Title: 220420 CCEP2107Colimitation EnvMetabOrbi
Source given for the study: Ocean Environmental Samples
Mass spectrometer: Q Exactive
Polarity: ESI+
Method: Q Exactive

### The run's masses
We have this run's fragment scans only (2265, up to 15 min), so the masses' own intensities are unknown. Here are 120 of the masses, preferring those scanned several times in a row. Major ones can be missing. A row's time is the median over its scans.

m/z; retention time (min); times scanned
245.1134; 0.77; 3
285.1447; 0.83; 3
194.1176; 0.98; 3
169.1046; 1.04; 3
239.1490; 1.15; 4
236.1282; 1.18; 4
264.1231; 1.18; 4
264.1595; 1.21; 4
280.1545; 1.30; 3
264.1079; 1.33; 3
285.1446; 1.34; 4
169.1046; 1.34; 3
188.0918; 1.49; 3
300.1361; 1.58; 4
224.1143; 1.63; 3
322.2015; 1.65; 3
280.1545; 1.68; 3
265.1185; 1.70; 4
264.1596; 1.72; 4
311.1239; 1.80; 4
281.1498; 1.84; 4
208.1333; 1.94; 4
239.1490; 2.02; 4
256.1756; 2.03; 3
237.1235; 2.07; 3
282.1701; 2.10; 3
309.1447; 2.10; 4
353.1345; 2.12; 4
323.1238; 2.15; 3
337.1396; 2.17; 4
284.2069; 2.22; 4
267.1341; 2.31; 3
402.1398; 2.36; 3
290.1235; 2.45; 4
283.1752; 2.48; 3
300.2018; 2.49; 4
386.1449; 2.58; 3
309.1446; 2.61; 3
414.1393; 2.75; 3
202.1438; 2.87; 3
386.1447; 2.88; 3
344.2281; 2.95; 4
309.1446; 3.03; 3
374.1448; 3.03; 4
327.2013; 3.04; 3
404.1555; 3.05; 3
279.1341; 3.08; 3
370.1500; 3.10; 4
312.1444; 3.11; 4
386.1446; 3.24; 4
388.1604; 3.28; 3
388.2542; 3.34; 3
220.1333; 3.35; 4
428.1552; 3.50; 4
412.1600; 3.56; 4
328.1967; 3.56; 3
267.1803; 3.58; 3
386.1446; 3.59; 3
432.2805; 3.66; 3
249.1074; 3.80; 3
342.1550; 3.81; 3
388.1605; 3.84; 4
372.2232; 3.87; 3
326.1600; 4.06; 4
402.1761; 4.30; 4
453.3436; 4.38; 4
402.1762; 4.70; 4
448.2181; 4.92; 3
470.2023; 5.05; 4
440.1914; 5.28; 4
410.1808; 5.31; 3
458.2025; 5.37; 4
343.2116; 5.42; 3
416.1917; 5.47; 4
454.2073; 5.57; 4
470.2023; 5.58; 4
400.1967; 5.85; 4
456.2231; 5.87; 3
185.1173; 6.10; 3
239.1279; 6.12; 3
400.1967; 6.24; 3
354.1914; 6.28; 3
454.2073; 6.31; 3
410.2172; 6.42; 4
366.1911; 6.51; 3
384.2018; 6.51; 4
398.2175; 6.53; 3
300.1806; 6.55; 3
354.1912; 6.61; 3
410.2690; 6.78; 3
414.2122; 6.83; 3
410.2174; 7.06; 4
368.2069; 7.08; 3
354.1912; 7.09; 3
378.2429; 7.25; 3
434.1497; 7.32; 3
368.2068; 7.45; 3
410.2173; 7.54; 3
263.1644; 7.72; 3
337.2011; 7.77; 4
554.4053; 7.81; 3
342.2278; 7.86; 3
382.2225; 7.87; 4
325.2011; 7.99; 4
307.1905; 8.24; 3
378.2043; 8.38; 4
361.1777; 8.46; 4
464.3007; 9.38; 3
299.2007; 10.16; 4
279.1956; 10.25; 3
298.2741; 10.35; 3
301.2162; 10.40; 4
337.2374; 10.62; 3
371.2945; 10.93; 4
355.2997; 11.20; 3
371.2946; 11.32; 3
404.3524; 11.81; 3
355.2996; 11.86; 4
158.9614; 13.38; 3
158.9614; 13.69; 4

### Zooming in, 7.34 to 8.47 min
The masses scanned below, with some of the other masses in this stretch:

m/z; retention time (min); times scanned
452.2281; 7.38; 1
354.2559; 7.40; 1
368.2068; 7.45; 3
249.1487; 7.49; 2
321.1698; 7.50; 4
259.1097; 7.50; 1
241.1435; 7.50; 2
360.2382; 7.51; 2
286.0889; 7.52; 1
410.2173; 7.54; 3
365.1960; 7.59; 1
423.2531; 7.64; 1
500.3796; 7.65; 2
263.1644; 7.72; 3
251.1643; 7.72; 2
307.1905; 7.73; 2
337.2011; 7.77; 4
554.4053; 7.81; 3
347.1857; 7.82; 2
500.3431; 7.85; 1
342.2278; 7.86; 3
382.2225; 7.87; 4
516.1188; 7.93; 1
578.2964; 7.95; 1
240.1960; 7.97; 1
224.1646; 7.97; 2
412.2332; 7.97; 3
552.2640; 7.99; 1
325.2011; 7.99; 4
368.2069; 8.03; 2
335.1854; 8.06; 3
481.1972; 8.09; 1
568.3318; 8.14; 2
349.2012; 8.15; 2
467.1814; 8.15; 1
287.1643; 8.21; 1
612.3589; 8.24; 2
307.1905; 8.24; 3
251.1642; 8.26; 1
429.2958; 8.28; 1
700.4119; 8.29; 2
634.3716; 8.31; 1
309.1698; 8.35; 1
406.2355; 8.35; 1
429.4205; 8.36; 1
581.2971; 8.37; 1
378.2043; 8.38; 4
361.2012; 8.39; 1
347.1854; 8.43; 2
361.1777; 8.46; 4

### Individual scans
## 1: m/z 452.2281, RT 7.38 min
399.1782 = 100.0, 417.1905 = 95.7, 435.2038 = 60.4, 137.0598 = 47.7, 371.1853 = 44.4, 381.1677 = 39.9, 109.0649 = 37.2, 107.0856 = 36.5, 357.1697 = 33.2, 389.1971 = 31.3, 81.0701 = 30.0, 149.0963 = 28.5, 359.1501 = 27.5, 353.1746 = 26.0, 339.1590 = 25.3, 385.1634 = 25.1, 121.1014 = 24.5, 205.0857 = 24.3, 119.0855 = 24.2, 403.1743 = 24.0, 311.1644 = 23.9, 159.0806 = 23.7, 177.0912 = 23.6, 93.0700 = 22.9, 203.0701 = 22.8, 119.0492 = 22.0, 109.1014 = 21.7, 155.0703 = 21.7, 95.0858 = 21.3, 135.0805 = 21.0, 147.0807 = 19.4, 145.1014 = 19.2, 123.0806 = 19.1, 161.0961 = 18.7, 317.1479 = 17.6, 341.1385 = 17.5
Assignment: Ion C23H34NO8+, likely [M+NH4]+ of C23H30O8; structure open. Confidence 0.98.
Assigned peaks:
  81.0701: C6H9+
  93.0700: C7H9+
  95.0858: C7H11+
  107.0856: C8H11+
  109.0649: C7H9O+
  109.1014: C8H13+
  119.0492: C8H7O+
  119.0855: C9H11+
  123.0806: C8H11O+
  135.0805: C9H11O+
  137.0598: C8H9O2+
  145.1014: C11H13+
  147.0807: C10H11O+
  149.0963: C10H13O+
  155.0703: C8H11O3+
  159.0806: C11H11O+
  161.0961: C11H13O+
  177.0912: C11H13O2+
  203.0701: C12H11O3+
  205.0857: C12H13O3+
  311.1644: C20H23O3+
  317.1479: C14H23NO7+•
  339.1590: C21H23O4+
  341.1385: C20H21O5+
  353.1746: C22H25O4+
  357.1697: C21H25O5+
  359.1501: C20H23O6+
  371.1853: C22H27O5+
  389.1971: C22H29O6+
  403.1743: C22H27O7+
  417.1905: C23H29O7+

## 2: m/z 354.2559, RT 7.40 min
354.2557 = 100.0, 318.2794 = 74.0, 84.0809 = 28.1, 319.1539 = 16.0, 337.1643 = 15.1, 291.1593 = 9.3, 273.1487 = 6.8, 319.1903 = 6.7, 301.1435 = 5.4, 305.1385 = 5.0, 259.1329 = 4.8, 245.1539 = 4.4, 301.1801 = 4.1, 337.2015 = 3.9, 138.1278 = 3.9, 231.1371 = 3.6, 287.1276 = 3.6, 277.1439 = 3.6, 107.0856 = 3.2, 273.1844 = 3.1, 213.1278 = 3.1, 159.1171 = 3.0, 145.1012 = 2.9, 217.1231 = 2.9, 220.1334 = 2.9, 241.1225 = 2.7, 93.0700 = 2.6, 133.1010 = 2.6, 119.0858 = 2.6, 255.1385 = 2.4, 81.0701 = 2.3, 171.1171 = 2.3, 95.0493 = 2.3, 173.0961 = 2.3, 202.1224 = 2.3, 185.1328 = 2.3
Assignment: Precursor loses HCl to 318.2794. Fragments with one fitting formula: 138.1278 C9H16N+, 84.0809 C5H10N+. Possible markers: 84.0809 (lysine or pipecolate immonium). No formula scored well. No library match.

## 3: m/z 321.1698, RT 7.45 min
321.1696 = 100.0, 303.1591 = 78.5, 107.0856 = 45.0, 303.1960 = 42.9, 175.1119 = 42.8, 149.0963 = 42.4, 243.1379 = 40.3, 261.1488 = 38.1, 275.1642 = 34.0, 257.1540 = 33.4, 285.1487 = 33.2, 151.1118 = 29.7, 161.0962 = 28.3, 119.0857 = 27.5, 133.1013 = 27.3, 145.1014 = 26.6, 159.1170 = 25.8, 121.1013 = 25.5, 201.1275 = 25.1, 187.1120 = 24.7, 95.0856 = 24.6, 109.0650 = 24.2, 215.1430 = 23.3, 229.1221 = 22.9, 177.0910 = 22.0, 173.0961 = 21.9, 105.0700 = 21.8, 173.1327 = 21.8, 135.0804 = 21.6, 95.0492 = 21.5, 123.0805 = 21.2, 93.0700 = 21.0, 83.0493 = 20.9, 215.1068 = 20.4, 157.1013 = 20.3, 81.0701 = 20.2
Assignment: Ion C18H25O5+, likely [M+H]+ of C18H24O5; structure open. Confidence 0.71.
Assigned peaks:
  81.0701: C6H9+
  83.0493: C5H7O+
  93.0700: C7H9+
  95.0492: C6H7O+
  95.0856: C7H11+
  105.0700: C8H9+
  107.0856: C8H11+
  109.0650: C7H9O+
  119.0857: C9H11+
  123.0805: C8H11O+
  135.0804: C9H11O+
  145.1014: C11H13+
  149.0963: C10H13O+
  151.1118: C10H15O+
  157.1013: C12H13+
  159.1170: C12H15+
  161.0962: C11H13O+
  173.0961: C12H13O+
  173.1327: C13H17+
  175.1119: C12H15O+
  177.0910: C11H13O2+
  187.1120: C13H15O+
  201.1275: C14H17O+
  215.1068: C14H15O2+
  215.1430: C15H19O+
  229.1221: C15H17O2+
  243.1379: C16H19O2+
  257.1540: C17H21O2+
  261.1488: C16H21O3+
  275.1642: C17H23O3+
  285.1487: C18H21O3+
  303.1591: C18H23O4+
  321.1696: precursor

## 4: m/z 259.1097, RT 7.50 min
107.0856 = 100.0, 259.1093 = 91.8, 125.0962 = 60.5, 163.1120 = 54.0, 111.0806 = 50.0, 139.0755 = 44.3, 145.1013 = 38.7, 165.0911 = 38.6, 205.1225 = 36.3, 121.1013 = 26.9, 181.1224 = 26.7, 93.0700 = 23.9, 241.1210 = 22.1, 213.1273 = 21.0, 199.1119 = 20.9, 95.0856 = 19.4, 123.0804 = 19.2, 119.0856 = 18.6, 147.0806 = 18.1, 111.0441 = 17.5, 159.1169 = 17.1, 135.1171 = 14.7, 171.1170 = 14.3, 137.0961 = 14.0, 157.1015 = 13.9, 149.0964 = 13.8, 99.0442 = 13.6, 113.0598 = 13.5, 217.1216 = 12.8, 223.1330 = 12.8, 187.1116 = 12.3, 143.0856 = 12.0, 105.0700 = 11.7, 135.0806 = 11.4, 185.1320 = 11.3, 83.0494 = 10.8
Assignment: Precursor loses HCl to 223.1330. Fragments with one fitting formula: 171.1170 C13H15+, 165.0911 C10H13O2+, 163.1120 C11H15O+, 159.1169 C12H15+, 157.1015 C12H13+, 149.0964 C10H13O+, 145.1013 C11H13+, 143.0856 C11H11+, 139.0755 C8H11O2+, 137.0961 C9H13O+, 135.1171 C10H15+, 135.0806 C9H11O+, 125.0962 C8H13O+, 123.0804 C8H11O+, 119.0856 C9H11+, 113.0598 C6H9O2+, 111.0806 C7H11O+, 111.0441 C6H7O2+, 107.0856 C8H11+, 105.0700 C8H9+, 99.0442 C5H7O2+, 95.0856 C7H11+, 93.0700 C7H9+, 83.0494 C5H7O+. Formula candidates: C12H20O4P+ 0.32; C14H20KO2+ 0.11. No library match.

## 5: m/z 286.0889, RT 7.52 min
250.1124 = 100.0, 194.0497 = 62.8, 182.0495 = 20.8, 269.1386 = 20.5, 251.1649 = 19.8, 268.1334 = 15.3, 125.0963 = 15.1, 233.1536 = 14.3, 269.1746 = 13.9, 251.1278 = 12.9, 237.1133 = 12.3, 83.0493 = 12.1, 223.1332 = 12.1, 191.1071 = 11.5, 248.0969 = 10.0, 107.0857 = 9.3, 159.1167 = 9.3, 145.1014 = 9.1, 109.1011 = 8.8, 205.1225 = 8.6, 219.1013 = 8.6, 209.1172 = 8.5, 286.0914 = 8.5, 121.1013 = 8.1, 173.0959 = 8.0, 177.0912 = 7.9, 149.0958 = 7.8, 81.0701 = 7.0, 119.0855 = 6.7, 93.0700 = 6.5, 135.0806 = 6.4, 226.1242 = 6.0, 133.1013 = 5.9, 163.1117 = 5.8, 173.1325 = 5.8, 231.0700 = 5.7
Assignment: Precursor loses HCl to 250.1124. Fragments with one fitting formula: 173.0959 C12H13O+, 159.1167 C12H15+, 145.1014 C11H13+, 135.0806 C9H11O+, 119.0855 C9H11+, 107.0857 C8H11+, 93.0700 C7H9+, 83.0493 C5H7O+, 81.0701 C6H9+. No formula scored well. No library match.

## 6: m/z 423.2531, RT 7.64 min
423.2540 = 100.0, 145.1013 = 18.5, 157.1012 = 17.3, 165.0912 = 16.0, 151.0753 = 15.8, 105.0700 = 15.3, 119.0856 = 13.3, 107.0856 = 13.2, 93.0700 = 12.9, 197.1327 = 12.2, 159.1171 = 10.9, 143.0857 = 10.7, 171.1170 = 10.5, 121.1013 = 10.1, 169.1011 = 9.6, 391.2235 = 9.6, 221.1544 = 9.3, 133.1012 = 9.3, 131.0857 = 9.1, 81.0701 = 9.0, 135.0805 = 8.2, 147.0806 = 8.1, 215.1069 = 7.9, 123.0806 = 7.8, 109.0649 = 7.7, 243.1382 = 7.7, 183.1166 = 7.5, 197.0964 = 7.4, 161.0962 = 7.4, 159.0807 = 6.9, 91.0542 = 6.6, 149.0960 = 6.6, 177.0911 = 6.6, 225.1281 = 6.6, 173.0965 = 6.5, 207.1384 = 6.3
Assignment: The ion is C27H35O4+. Confidence 0.97.
Assigned peaks:
  81.0701: C6H9+
  91.0542: C7H7+
  93.0700: C7H9+
  105.0700: C8H9+
  107.0856: C8H11+
  109.0649: C7H9O+
  119.0856: C9H11+
  123.0806: C8H11O+
  131.0857: C10H11+
  135.0805: C9H11O+
  143.0857: C11H11+
  145.1013: C11H13+
  147.0806: C10H11O+
  149.0960: C10H13O+
  151.0753: C9H11O2+
  157.1012: C12H13+
  159.0807: C11H11O+
  159.1171: C12H15+
  161.0962: C11H13O+
  165.0912: C10H13O2+
  169.1011: C13H13+
  171.1170: C13H15+
  173.0965: C12H13O+
  177.0911: C11H13O2+
  183.1166: C14H15+
  197.0964: C14H13O+
  197.1327: C15H17+
  207.1384: C13H19O2+
  215.1069: C14H15O2+
  221.1544: C14H21O2+
  225.1281: C16H17O+
  243.1382: C16H19O2+
  423.2540: precursor

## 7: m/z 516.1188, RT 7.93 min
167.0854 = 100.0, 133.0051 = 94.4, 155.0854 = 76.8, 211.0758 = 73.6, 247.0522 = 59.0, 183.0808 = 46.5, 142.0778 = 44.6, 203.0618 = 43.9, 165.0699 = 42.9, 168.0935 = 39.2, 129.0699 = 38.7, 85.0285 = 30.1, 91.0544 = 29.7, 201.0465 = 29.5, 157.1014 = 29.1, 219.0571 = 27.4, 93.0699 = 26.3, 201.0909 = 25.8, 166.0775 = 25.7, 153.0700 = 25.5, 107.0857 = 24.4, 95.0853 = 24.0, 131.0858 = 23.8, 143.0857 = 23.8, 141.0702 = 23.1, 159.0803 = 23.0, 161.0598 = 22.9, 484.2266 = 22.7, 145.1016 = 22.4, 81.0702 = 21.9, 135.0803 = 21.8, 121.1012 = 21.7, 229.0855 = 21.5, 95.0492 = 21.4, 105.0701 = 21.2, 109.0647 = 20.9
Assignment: Fragments with one fitting formula: 157.1014 C12H13+, 155.0854 C12H11+, 145.1016 C11H13+, 143.0857 C11H11+, 141.0702 C11H9+, 135.0803 C9H11O+, 131.0858 C10H11+, 129.0699 C10H9+, 109.0647 C7H9O+, 107.0857 C8H11+, 105.0701 C8H9+, 95.0853 C7H11+, 95.0492 C6H7O+, 93.0699 C7H9+, 91.0544 C7H7+, 85.0285 C4H5O2+, 81.0702 C6H9+. Possible markers: 91.0544 (benzyl or tropylium). Formula candidates: C21H28NO10P2+ 0.16. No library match.

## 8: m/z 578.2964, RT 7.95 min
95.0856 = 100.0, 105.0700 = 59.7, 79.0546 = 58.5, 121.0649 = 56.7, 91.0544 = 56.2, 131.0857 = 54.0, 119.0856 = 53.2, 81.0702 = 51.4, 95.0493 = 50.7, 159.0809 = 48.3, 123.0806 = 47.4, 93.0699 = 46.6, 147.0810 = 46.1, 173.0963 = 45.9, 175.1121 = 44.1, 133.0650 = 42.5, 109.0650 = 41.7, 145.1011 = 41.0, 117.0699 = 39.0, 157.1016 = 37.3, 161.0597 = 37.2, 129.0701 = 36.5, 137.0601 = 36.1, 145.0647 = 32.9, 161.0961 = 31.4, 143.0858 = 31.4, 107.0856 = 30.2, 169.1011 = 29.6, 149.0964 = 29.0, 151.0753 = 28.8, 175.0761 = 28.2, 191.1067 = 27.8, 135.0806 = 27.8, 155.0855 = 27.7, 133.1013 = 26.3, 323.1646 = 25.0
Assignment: The ion is C30H44NO10+. Confidence 0.98.
Assigned peaks:
  79.0546: C6H7+
  81.0702: C6H9+
  91.0544: C7H7+
  93.0699: C7H9+
  95.0493: C6H7O+
  95.0856: C7H11+
  105.0700: C8H9+
  107.0856: C8H11+
  109.0650: C7H9O+
  117.0699: C9H9+
  119.0856: C9H11+
  121.0649: C8H9O+
  123.0806: C8H11O+
  129.0701: C10H9+
  131.0857: C10H11+
  133.0650: C9H9O+
  135.0806: C9H11O+
  137.0601: C8H9O2+
  143.0858: C11H11+
  145.0647: C10H9O+
  145.1011: C11H13+
  147.0810: C10H11O+
  149.0964: C10H13O+
  151.0753: C9H11O2+
  155.0855: C12H11+
  157.1016: C12H13+
  159.0809: C11H11O+
  161.0597: C10H9O2+
  161.0961: C11H13O+
  169.1011: C13H13+
  173.0963: C12H13O+
  175.0761: C11H11O2+
  175.1121: C12H15O+
  191.1067: C12H15O2+
  323.1646: C21H23O3+

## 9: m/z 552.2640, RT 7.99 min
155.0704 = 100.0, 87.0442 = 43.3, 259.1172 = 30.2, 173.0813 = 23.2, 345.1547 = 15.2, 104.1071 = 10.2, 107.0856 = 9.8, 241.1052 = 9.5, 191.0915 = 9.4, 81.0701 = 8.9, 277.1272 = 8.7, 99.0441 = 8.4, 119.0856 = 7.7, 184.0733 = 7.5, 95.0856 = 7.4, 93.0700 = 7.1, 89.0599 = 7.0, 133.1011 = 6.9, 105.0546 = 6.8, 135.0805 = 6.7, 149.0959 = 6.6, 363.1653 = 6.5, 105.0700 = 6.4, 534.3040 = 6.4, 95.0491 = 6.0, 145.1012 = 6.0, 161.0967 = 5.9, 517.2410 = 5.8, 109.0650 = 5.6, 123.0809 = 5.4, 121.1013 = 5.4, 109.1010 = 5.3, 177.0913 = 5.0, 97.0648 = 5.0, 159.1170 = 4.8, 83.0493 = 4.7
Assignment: Ion C24H42NO13+, likely [M+NH4]+ of C24H38O13; structure open. Confidence 0.99. Class: Carboxylic acids and derivatives.
Assigned peaks:
  81.0701: C6H9+
  83.0493: C5H7O+
  87.0442: C4H7O2+
  89.0599: C4H9O2+
  93.0700: C7H9+
  95.0491: C6H7O+
  95.0856: C7H11+
  97.0648: C6H9O+
  99.0441: C5H7O2+
  105.0546: C4H9O3+
  105.0700: C8H9+
  107.0856: C8H11+
  109.0650: C7H9O+
  109.1010: C8H13+
  119.0856: C9H11+
  123.0809: C8H11O+
  135.0805: C9H11O+
  145.1012: C11H13+
  149.0959: C10H13O+
  155.0704: C8H11O3+
  159.1170: C12H15+
  161.0967: C11H13O+
  173.0813: C8H13O4+
  177.0913: C11H13O2+
  191.0915: C8H15O5+
  259.1172: C12H19O6+
  345.1547: C16H25O8+
  363.1653: C16H27O9+
Candidates for C24H38O13 [M+NH4]+, with the chance of each:
  CC(O)CC(=O)OC(C)CC(=O)OC(C)CC(=O)OC(C)CC(=O)OC(C)CC(=O)OC(C)CC(=O)O: 50%
  none of these: 50%

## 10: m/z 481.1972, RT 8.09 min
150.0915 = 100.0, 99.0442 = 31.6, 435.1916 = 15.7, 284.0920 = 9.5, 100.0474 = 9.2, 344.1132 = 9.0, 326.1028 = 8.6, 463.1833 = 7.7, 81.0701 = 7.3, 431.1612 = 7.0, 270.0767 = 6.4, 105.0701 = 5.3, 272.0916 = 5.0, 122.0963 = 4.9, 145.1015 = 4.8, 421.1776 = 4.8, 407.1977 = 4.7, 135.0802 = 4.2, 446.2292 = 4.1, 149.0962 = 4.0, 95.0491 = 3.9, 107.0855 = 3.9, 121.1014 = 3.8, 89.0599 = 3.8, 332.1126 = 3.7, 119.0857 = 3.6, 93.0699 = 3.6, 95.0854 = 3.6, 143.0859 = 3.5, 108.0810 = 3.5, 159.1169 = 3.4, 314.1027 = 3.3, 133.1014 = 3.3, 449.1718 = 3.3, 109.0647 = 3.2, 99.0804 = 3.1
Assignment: Ion C26H29N2O7+, likely [M+H]+ of C26H28N2O7; structure open. Confidence 0.85.
Assigned peaks:
  81.0701: C6H9+
  99.0442: C5H7O2+
  105.0701: C8H9+
  122.0963: C8H12N+
  135.0802: C9H11O+
  145.1015: C11H13+
  149.0962: C10H13O+
  150.0915: C9H12NO+
  270.0767: C15H12NO4+
  272.0916: C15H14NO4+
  284.0920: C16H14NO4+
  326.1028: C18H16NO5+
  344.1132: C18H18NO6+
  407.1977: C24H27N2O4+
  431.1612: C25H23N2O5+
  435.1916: C25H27N2O5+

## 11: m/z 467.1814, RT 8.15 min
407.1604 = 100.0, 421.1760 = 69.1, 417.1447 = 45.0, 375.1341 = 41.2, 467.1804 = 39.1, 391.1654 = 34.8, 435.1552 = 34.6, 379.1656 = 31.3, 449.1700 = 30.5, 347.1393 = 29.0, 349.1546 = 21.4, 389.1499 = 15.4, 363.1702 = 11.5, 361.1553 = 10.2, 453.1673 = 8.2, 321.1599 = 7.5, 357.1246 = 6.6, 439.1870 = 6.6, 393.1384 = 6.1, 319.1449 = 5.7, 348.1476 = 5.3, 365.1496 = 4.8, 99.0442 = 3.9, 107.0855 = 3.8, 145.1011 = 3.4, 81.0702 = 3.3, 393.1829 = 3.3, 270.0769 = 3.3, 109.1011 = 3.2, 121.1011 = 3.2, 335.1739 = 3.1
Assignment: Ion C25H27N2O7+, likely [M+H]+ of C25H26N2O7; structure open. Confidence 0.76.
Assigned peaks:
  319.1449: C20H19N2O2+
  321.1599: C20H21N2O2+
  347.1393: C21H19N2O3+
  349.1546: C21H21N2O3+
  357.1246: C22H17N2O3+
  361.1553: C22H21N2O3+
  363.1702: C22H23N2O3+
  365.1496: C21H21N2O4+
  375.1341: C22H19N2O4+
  379.1656: C22H23N2O4+
  389.1499: C23H21N2O4+
  391.1654: C23H23N2O4+
  407.1604: C23H23N2O5+
  417.1447: C24H21N2O5+
  421.1760: C24H25N2O5+
  435.1552: C24H23N2O6+
  439.1870: C24H27N2O6+
  449.1700: C25H25N2O6+
  467.1804: precursor

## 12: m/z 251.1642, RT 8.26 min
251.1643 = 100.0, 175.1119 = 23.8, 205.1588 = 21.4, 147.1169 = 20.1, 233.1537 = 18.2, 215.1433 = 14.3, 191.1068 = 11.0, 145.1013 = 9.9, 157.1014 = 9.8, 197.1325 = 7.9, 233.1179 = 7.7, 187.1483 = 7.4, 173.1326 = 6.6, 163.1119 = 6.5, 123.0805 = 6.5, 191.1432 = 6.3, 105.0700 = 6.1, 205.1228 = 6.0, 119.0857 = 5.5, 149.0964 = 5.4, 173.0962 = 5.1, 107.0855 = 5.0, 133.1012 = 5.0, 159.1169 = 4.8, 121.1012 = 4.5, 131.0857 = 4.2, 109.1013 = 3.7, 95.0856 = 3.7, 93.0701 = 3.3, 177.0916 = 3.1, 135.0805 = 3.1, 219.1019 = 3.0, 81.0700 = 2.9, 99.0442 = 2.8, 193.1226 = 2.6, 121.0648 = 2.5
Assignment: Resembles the [M+H]+ spectrum of Damsin (C=C1C(=O)OC2C1CCC(C)C1CCC(=O)C12C, m/z 249.1485); the precursor differs by +H2. That gives C15H22O3 ([M+H]+). Reads as two more hydrogens (a reduced form). The scaffold is a hypothesis.
Assigned peaks:
  81.0700: C6H9+
  93.0701: C7H9+
  95.0856: C7H11+
  105.0700: C8H9+
  107.0855: C8H11+
  109.1013: C8H13+
  119.0857: C9H11+
  121.0648: C8H9O+
  123.0805: C8H11O+
  131.0857: C10H11+
  135.0805: C9H11O+
  145.1013: C11H13+
  147.1169: C11H15+
  149.0964: C10H13O+
  157.1014: C12H13+
  159.1169: C12H15+
  163.1119: C11H15O+
  173.0962: C12H13O+
  173.1326: C13H17+
  175.1119: C12H15O+
  177.0916: C11H13O2+
  187.1483: C14H19+
  191.1068: C12H15O2+
  191.1432: C13H19O+
  193.1226: C12H17O2+
  197.1325: C15H17+
  205.1588: C14H21O+
  215.1433: C15H19O+
  233.1537: C15H21O2+
  251.1643: precursor

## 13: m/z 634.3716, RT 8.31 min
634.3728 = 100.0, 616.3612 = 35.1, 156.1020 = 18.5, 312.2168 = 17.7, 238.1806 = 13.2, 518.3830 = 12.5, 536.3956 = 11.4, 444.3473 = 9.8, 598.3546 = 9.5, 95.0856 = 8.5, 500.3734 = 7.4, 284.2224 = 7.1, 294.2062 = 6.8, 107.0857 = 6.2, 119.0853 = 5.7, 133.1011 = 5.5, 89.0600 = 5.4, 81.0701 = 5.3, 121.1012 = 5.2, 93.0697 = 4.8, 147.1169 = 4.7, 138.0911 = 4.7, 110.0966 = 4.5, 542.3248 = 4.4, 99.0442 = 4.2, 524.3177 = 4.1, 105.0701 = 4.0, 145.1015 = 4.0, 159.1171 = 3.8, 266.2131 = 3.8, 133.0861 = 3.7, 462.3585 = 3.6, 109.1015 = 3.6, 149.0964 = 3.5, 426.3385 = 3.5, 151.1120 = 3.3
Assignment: Precursor loses H2O to 616.3612, H3PO4 to 536.3956. Formula candidates: C31H57NO10P+ 0.66. The first would be C31H56NO10P as [M+H]+. Assuming C31H57NO10P+: assigned ions: 616.3612 C31H55NO9P+, 542.3248 C28H49NO7P+, 536.3956 C31H54NO6+, 462.3585 C28H48NO4+, 444.3473 C28H46NO3+, 312.2168 C17H30NO4+, 294.2062 C17H28NO3+, 284.2224 C16H30NO3+, 238.1806 C14H24NO2+, 159.1171 C12H15+, 156.1020 C8H14NO2+, 151.1120 C10H15O+, 149.0964 C10H13O+, 147.1169 C11H15+, 145.1015 C11H13+, 138.0911 C8H12NO+, 119.0853 C9H11+, 110.0966 C7H12N+, 109.1015 C8H13+, 107.0857 C8H11+, 105.0701 C8H9+, 99.0442 C5H7O2+, 95.0856 C7H11+, 93.0697 C7H9+, 89.0600 C4H9O2+, 81.0701 C6H9+. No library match.

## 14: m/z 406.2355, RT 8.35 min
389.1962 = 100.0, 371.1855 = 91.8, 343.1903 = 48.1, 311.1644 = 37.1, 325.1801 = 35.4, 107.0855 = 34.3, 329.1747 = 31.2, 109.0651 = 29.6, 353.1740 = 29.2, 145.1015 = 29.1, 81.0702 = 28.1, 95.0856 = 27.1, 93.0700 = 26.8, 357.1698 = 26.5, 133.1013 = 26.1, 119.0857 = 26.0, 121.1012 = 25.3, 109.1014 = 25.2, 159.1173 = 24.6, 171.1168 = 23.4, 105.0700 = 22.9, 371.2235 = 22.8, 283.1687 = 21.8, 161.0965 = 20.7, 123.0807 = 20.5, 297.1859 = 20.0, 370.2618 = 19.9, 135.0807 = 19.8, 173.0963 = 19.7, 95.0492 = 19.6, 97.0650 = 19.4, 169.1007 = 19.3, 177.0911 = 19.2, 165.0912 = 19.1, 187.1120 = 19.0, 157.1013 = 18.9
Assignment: Fragments with one fitting formula: 171.1168 C13H15+, 165.0912 C10H13O2+, 159.1173 C12H15+, 157.1013 C12H13+, 145.1015 C11H13+, 135.0807 C9H11O+, 123.0807 C8H11O+, 119.0857 C9H11+, 109.1014 C8H13+, 109.0651 C7H9O+, 107.0855 C8H11+, 105.0700 C8H9+, 97.0650 C6H9O+, 95.0856 C7H11+, 95.0492 C6H7O+, 93.0700 C7H9+, 81.0702 C6H9+. Formula candidates: C19H37NO6P+ 0.16. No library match.

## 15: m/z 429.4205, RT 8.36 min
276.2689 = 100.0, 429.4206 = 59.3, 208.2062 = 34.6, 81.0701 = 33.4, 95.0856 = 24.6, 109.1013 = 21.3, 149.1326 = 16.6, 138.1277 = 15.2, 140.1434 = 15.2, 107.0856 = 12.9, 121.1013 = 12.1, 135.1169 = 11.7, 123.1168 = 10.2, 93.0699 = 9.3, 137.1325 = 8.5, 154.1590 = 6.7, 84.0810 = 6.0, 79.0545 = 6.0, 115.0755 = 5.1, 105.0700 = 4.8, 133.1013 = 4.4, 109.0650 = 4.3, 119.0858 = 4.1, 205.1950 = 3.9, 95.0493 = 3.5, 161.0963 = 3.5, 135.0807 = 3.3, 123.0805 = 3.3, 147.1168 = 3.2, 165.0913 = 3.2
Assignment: [M+H]+ of C29H52N2; a weak lead is CC(C)=CCNCCCCN(CC=C(C)C)CC1C(C)=CCC2C(C)(C)CCCC12C or something close to it. Confidence 0.51.
Assigned peaks:
  79.0545: C6H7+
  81.0701: C6H9+
  84.0810: C5H10N+
  93.0699: C7H9+
  95.0856: C7H11+
  105.0700: C8H9+
  107.0856: C8H11+
  109.1013: C8H13+
  119.0858: C9H11+
  123.1168: C9H15+
  135.1169: C10H15+
  137.1325: C10H17+
  138.1277: C9H16N+
  140.1434: C9H18N+
  149.1326: C11H17+
  154.1590: C10H20N+
  208.2062: C14H26N+
  276.2689: C19H34N+
  429.4206: precursor
Candidates for C29H52N2 [M+H]+, with the chance of each:
  CC(C)=CCNCCCCN(CC=C(C)C)CC1C(C)=CCC2C(C)(C)CCCC12C: 19%
  CC(C)=CCCC(C)=CCCC(C)=CCNCCCCNCC=C(C)CCC=C(C)C (in silico): 10%
  none of these: 71%

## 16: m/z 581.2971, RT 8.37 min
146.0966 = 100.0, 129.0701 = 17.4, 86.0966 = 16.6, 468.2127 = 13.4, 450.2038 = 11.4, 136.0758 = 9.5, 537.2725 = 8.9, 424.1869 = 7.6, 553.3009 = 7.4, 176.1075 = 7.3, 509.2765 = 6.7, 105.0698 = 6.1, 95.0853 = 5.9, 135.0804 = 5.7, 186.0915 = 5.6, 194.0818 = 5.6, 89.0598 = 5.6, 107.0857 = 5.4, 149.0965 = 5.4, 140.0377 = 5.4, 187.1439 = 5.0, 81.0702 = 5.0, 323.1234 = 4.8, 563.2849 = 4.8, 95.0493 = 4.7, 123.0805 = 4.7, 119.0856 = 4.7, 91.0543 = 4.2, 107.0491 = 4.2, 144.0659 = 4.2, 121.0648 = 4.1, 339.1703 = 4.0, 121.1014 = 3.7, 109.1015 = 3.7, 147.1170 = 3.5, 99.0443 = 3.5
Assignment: Ion C31H41N4O7+, likely [M+H]+ of C31H40N4O7; structure open. Confidence 0.87.
Assigned peaks:
  81.0702: C6H9+
  86.0966: C5H12N+
  91.0543: C7H7+
  95.0493: C6H7O+
  95.0853: C7H11+
  105.0698: C8H9+
  107.0491: C7H7O+
  107.0857: C8H11+
  119.0856: C9H11+
  121.0648: C8H9O+
  123.0805: C8H11O+
  129.0701: C10H9+
  135.0804: C9H11O+
  136.0758: C8H10NO+
  144.0659: C6H10NO3+
  146.0966: C10H12N+
  149.0965: C10H13O+
  176.1075: C11H14NO+
  186.0915: C12H12NO+
  187.1439: C9H19N2O2+
  194.0818: C10H12NO3+
  323.1234: C15H19N2O6+
  339.1703: C20H23N2O3+
  424.1869: C23H26N3O5+
  468.2127: C25H30N3O6+
  509.2765: C28H37N4O5+
  553.3009: C30H41N4O6+

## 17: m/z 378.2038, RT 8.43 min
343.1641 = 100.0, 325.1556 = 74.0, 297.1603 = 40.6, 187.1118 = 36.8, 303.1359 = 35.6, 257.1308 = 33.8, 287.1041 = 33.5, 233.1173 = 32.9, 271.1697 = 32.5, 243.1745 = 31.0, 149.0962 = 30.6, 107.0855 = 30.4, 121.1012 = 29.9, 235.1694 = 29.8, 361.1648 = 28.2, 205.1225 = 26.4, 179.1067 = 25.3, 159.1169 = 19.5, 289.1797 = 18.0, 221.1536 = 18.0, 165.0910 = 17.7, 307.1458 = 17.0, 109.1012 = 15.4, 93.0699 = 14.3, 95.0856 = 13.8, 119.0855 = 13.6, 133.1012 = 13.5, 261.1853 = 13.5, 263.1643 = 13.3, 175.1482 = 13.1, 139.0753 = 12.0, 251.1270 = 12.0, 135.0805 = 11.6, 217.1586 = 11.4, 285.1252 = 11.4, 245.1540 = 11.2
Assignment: Best ion formula, uncertain: C18H33ClNO5+. Confidence 0.76.
Assigned peaks:
  93.0699: C7H9+
  95.0856: C7H11+
  107.0855: C8H11+
  109.1012: C8H13+
  119.0855: C9H11+
  135.0805: C9H11O+
  139.0753: C8H11O2+
  149.0962: C10H13O+
  159.1169: C12H15+
  165.0910: C10H13O2+
  175.1482: C13H19+
  179.1067: C11H15O2+
  187.1118: C13H15O+
  205.1225: C13H17O2+
  217.1586: C15H21O+
  235.1694: C15H23O2+
  243.1745: C17H23O+
  245.1540: C16H21O2+
  257.1308: C14H22ClO2+
  261.1853: C17H25O2+
  263.1643: C16H23O3+
  285.1252: C15H22ClO3+
  303.1359: C15H24ClO4+
  307.1458: C18H24ClO2+

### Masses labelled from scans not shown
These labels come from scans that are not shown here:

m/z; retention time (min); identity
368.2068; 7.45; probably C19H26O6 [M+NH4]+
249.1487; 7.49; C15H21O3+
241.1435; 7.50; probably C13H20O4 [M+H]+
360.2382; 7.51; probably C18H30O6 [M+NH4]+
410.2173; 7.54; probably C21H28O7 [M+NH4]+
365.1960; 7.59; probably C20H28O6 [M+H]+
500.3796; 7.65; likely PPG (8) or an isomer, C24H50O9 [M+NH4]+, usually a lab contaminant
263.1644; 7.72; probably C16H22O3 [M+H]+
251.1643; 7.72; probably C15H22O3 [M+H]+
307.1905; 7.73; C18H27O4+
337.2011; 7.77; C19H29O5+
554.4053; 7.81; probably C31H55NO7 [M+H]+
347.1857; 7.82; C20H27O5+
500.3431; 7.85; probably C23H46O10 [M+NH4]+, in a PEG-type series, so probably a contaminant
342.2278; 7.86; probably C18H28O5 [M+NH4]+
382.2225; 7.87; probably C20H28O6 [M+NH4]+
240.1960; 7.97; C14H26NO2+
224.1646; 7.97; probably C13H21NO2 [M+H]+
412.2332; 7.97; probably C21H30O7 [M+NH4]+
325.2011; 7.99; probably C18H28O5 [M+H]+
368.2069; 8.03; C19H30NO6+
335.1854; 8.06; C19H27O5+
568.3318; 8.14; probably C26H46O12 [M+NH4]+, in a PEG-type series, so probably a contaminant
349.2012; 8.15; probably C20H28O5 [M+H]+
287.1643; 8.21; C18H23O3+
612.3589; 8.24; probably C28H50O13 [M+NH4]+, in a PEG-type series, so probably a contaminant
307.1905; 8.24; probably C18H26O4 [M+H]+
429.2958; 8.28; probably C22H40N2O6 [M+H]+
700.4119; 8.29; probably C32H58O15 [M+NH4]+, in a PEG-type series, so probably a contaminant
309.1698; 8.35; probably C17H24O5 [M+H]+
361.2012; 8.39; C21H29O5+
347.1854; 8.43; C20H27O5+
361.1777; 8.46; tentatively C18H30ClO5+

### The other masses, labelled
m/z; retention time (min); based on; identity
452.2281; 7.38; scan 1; probably C23H30O8 [M+NH4]+
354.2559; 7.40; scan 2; unknown
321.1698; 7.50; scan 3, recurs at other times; probably C18H24O5 [M+H]+ (perhaps background, or a peak's tail)
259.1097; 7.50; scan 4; unknown
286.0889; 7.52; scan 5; unknown
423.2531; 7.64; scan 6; C27H35O4+
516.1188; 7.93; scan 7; unknown
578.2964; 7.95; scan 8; C30H44NO10+
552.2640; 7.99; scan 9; probably C24H38O13 [M+NH4]+
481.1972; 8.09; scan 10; probably C26H28N2O7 [M+H]+
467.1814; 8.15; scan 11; probably C25H26N2O7 [M+H]+
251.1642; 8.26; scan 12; probably C15H22O3 [M+H]+
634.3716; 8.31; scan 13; unknown
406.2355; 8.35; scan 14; unknown
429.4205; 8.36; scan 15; tentatively CC(C)=CCNCCCCN(CC=C(C)C)CC1C(C)=CCC2C(C)(C)CCCC12C or an isomer, C29H52N2 [M+H]+
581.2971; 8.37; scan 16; probably C31H40N4O7 [M+H]+
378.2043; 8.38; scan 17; tentatively C18H33ClNO5+